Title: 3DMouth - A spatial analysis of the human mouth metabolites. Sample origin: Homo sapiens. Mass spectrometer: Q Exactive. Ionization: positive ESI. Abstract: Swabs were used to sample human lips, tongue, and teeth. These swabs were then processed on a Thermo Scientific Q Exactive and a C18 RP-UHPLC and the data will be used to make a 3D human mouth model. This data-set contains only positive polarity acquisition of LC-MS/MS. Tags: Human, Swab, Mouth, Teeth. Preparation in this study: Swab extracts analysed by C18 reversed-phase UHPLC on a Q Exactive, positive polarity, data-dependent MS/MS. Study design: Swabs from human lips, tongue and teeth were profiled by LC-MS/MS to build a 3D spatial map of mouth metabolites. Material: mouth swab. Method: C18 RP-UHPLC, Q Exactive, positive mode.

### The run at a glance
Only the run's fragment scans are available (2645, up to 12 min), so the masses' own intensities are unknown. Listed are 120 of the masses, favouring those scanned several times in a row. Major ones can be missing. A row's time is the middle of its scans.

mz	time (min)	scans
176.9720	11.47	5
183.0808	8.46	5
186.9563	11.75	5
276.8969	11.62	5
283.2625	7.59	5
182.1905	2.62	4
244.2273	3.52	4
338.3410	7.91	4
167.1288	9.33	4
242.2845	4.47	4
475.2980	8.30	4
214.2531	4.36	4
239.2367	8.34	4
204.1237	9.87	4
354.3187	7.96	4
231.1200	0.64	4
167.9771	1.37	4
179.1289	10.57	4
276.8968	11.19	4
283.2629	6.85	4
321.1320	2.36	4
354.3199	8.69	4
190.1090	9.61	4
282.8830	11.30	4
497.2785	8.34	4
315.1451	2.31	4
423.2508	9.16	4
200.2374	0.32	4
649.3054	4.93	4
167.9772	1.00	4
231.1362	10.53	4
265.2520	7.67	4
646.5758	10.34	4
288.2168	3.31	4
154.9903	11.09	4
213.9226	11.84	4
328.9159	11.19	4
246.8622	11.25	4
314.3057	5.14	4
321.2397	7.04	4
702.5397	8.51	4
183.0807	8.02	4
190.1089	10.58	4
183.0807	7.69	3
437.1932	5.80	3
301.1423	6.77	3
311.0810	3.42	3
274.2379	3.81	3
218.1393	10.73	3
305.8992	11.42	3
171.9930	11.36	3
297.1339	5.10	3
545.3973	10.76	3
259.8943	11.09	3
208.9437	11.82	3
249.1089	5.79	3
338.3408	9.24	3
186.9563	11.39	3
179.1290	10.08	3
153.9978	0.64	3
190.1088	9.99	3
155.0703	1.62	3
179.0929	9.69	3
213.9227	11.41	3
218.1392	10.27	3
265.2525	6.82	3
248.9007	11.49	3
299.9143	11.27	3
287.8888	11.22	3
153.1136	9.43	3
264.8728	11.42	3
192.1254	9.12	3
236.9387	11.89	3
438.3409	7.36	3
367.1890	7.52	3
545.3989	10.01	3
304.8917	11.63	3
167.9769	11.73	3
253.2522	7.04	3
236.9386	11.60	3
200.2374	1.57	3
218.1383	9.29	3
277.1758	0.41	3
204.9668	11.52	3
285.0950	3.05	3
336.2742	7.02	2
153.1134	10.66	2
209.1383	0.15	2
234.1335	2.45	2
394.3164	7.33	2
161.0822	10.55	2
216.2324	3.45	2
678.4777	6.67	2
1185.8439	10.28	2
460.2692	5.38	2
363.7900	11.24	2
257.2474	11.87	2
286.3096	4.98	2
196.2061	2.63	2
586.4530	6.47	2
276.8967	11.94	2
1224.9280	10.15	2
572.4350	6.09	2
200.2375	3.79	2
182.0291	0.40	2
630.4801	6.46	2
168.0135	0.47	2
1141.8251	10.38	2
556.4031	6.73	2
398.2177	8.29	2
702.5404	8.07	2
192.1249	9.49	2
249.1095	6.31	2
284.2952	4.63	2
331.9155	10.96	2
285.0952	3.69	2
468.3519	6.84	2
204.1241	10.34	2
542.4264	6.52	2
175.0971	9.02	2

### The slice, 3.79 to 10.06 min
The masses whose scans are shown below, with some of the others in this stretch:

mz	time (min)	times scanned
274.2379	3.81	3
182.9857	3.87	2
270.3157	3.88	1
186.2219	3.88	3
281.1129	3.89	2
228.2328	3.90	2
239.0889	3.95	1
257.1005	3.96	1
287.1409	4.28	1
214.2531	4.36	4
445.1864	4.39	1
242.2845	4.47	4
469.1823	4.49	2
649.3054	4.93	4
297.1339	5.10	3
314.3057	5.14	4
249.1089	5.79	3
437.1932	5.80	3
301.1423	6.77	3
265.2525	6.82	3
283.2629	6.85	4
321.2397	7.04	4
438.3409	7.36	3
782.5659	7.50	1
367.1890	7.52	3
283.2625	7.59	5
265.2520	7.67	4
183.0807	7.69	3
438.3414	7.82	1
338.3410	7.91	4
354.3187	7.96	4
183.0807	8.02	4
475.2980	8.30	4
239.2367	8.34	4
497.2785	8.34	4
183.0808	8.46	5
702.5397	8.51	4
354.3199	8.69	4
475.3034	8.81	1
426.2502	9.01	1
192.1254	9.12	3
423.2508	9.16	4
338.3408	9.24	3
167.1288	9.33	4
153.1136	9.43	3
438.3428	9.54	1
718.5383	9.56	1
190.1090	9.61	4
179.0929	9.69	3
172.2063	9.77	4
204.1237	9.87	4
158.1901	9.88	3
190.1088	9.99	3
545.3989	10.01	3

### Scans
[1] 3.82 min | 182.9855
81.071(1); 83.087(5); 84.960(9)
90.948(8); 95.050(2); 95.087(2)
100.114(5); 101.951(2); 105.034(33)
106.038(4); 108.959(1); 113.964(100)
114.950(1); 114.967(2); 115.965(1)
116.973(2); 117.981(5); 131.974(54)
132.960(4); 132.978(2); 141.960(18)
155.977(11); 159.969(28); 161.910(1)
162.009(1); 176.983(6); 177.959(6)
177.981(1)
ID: Likely inorganic or metal-containing ion.

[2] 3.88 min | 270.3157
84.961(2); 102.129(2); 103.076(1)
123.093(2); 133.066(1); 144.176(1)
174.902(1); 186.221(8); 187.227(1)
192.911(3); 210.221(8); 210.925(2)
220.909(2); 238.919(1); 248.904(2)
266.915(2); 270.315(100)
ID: Tentative composition C18H40N+. A better scan would help confirm this.

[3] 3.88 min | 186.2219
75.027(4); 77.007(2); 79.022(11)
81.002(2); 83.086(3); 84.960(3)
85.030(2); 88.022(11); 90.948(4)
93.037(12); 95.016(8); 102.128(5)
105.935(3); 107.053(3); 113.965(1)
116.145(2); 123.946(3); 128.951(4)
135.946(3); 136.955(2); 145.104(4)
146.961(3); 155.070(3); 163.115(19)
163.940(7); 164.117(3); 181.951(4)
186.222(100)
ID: Tentative composition C12H28N+. Possibly formed in the source.

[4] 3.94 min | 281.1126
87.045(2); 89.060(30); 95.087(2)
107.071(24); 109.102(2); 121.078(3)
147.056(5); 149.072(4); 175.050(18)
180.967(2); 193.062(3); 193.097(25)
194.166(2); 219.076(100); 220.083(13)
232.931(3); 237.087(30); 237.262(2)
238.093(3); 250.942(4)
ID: Fragments with one fitting formula: 107.071 C4H11O3+, 89.060 C4H9O2+. Formula candidates: C13H17N2O5+, score 0.13.

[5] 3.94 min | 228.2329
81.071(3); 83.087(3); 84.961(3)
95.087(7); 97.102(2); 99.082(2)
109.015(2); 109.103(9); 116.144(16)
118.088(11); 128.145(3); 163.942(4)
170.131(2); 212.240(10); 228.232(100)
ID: Tentative composition C14H30NO+. A better scan would help confirm this.
Candidates for C14H29NO [M+H]+, with the chance of each:
  Tetradecanamide, CCCCCCCCCCCCCC(N)=O: 0.11
  none of these: 0.89
Annotated peaks:
  228.232 C14H30NO+ (precursor)
  128.145 C8H18N+
  116.144 C7H18N+
  109.103 C8H13+
  99.082 C6H11O+
  97.102 C7H13+
  95.087 C7H11+
  83.087 C6H11+
  81.071 C6H9+

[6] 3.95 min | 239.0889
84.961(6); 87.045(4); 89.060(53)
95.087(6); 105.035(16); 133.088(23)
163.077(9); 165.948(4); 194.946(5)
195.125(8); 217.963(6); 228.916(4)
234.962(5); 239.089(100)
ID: [M+Na]+ of C10H16O5; best candidate, uncertain: Lactone G (AA-DEG), O=C1CCCCC(=O)OCCOCCO1. This ion alone may not settle the call.
Annotated peaks:
  239.089 C10H16NaO5+ (precursor)
  163.077 C10H11O2+
  133.088 C6H13O3+
  105.035 C7H5O+
  95.087 C7H11+
  89.060 C4H9O2+
  87.045 C4H7O2+

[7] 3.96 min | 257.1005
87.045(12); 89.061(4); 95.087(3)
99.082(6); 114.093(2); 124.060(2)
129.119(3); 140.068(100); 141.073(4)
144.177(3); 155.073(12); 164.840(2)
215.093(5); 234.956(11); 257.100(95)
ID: Composition C10H18NaO6+; not identified further. This ion alone may not settle the call.

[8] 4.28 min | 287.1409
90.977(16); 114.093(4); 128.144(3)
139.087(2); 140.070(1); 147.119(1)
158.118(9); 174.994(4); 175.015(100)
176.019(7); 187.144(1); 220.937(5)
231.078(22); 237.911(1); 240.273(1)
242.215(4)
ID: Tentative composition C14H24O4P+.
Candidates for C14H23O4P [M+H]+, with the chance of each:
  dibutyl phenyl phosphate, CCCCOP(=O)(OCCCC)Oc1ccccc1: 0.38
  none of these: 0.62
Annotated peaks:
  231.078 C10H16O4P+ (C4H8 lost)
  175.015 C6H8O4P+

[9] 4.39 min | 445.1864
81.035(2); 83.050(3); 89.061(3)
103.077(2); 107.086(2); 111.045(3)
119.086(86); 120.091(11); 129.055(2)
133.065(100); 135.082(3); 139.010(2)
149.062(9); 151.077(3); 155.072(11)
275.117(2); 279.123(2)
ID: Likely formula C24H28O8 ([M+H]+, ion C24H29O8+).
Annotated peaks:
  149.062 C9H9O2+
  133.065 C9H9O+
  119.086 C9H11+

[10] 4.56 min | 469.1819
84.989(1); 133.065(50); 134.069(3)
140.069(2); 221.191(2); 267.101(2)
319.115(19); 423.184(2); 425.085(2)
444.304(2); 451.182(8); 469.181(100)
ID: Tentative composition C24H30NaO8+.
Annotated peaks:
  469.181 C24H30NaO8+ (precursor)
  423.184 C23H28NaO6+ (CH2O2 lost)
  319.115 C15H20NaO6+
  133.065 C9H9O+

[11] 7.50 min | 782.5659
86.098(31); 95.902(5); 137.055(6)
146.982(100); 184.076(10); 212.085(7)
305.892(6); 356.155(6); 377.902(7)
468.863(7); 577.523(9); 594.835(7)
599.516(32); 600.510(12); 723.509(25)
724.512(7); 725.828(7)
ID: Tentatively the lipid PC O-34:2;O (C42H82NO8P, [M+Na]+).
Annotated peaks:
  146.982 C2H5NaO4P+
  86.098 C5H12N+

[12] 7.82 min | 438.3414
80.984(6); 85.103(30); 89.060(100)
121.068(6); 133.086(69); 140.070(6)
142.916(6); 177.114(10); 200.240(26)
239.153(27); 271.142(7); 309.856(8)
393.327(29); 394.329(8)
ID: Fragments with one fitting formula: 89.060 C4H9O2+, 85.103 C6H13+. Formula candidates: C22H48NO7+, score 0.25.

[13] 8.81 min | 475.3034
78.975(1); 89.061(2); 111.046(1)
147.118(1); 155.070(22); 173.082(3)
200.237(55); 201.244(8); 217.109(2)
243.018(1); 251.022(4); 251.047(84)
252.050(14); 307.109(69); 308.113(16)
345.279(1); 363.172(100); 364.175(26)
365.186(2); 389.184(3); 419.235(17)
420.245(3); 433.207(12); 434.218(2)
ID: Tentative composition C28H44O4P+.
Candidates for C28H43O4P [M+H]+, with the chance of each:
  bis(2,4-ditert-butylphenyl) hydrogen phosphate, CC(C)(C)c1ccc(OP(=O)(O)Oc2ccc(C(C)(C)C)cc2C(C)(C)C)c(C(C)(C)C)c1: 0.41
  none of these: 0.59
Annotated peaks:
  419.235 C24H36O4P+ (C4H8 lost)
  363.172 C20H28O4P+
  307.109 C16H20O4P+
  251.047 C12H12O4P+

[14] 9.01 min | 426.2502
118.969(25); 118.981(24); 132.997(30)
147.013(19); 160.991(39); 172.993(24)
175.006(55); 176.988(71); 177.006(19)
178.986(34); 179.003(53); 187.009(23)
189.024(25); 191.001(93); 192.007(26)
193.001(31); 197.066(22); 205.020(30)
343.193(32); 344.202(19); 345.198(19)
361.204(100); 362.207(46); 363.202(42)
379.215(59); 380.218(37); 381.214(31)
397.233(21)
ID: Likely calcium adduct ion: CaC17H39N4O4Na+.

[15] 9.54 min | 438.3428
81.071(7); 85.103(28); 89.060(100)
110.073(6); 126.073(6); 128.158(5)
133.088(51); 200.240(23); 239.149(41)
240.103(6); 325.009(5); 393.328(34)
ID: Fragments with one fitting formula: 89.060 C4H9O2+, 85.103 C6H13+, 81.071 C6H9+. Formula candidates: C22H48NO7+, score 0.33.

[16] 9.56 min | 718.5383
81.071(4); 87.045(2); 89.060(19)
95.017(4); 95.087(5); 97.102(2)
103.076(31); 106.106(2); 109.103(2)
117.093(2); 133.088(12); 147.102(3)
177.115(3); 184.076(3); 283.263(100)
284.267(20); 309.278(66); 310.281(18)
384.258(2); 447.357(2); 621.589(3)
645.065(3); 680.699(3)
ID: Formula candidates: C39H77NO8P+, score 0.58. Top candidate: [M+H]+ of C39H76NO8P. Assuming C39H77NO8P+: assigned product ions: 309.278 C20H37O2+, 283.263 C18H35O2+, 103.076 C5H11O2+, 95.087 C7H11+, 81.071 C6H9+.

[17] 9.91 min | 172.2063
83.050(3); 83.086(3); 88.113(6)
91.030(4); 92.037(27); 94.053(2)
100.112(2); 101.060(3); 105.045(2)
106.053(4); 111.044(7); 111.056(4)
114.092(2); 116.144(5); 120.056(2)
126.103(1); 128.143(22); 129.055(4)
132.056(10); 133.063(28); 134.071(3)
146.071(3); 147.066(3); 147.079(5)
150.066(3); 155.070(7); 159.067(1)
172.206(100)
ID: Tentative composition C11H26N+. The call may need more than this one scan.

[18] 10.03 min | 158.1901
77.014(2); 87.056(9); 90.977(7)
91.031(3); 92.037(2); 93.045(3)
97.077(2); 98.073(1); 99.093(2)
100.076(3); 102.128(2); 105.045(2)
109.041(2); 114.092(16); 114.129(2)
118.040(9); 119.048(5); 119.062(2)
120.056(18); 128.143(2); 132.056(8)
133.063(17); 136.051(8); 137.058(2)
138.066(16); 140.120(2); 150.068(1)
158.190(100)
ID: Mass differences fit C4H8 to 102.128. Fragments with one fitting formula: 128.143 C8H18N+, 114.129 C7H16N+, 102.128 C6H16N+.

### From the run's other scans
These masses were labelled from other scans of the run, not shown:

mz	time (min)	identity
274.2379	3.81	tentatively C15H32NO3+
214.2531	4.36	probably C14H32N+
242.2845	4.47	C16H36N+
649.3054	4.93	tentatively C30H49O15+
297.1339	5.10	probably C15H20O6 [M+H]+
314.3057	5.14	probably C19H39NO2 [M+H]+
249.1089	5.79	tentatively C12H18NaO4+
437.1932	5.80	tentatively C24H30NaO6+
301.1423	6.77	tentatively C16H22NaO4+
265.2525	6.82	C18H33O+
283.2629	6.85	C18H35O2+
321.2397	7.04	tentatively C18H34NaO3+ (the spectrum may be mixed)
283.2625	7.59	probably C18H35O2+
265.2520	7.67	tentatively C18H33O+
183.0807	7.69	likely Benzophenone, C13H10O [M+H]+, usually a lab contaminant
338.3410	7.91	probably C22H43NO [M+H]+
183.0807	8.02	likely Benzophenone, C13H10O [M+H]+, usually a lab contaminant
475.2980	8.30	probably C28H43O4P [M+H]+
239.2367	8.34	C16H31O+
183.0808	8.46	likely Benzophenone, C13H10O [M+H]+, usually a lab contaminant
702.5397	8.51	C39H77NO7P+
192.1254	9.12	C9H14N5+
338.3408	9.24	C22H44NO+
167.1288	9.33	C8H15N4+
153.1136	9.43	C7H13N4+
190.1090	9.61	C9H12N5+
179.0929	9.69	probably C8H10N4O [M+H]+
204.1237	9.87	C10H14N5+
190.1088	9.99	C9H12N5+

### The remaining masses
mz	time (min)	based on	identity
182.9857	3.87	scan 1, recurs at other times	probably an inorganic or metal-containing ion (perhaps background, or a peak's tail)
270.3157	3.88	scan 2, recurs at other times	tentatively C18H40N+ (perhaps background, or a peak's tail)
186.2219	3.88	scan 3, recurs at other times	tentatively C12H28N+ (perhaps background, or a peak's tail)
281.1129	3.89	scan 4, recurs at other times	no label (perhaps background, or a peak's tail)
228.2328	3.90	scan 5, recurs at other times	tentatively C14H30NO+ (perhaps background, or a peak's tail)
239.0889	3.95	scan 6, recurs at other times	tentatively Lactone G (AA-DEG), C10H16O5 [M+Na]+, usually a lab contaminant (perhaps background, or a peak's tail)
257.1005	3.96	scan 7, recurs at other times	probably C10H18NaO6+ (perhaps background, or a peak's tail)
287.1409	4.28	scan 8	tentatively C14H24O4P+
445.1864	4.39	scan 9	probably C24H28O8 [M+H]+
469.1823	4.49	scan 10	tentatively C24H30NaO8+
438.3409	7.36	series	likely a PEG-type polymer or detergent, in a series with steps of C2H4O
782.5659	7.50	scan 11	tentatively PC O-34:2;O, C42H82NO8P [M+Na]+
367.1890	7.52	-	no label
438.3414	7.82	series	likely a PEG-type polymer or detergent, in a series with steps of C2H4O
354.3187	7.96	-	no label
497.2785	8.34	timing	probably [M+Na]+ of the molecule that gives 475.2980 (C28H43O4P)
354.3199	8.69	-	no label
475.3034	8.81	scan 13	tentatively C28H44O4P+
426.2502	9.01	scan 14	probably a calcium adduct ion
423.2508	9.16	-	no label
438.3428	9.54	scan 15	no label
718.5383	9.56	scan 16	no label
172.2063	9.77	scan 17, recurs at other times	tentatively C11H26N+ (perhaps background, or a peak's tail)
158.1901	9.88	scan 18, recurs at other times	no label (perhaps background, or a peak's tail)
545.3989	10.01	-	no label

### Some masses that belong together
- At 8.30 min, 2 masses probably come from one molecule, C28H43O4P: 475.2980 [M+H]+ and 497.2785 [M+Na]+.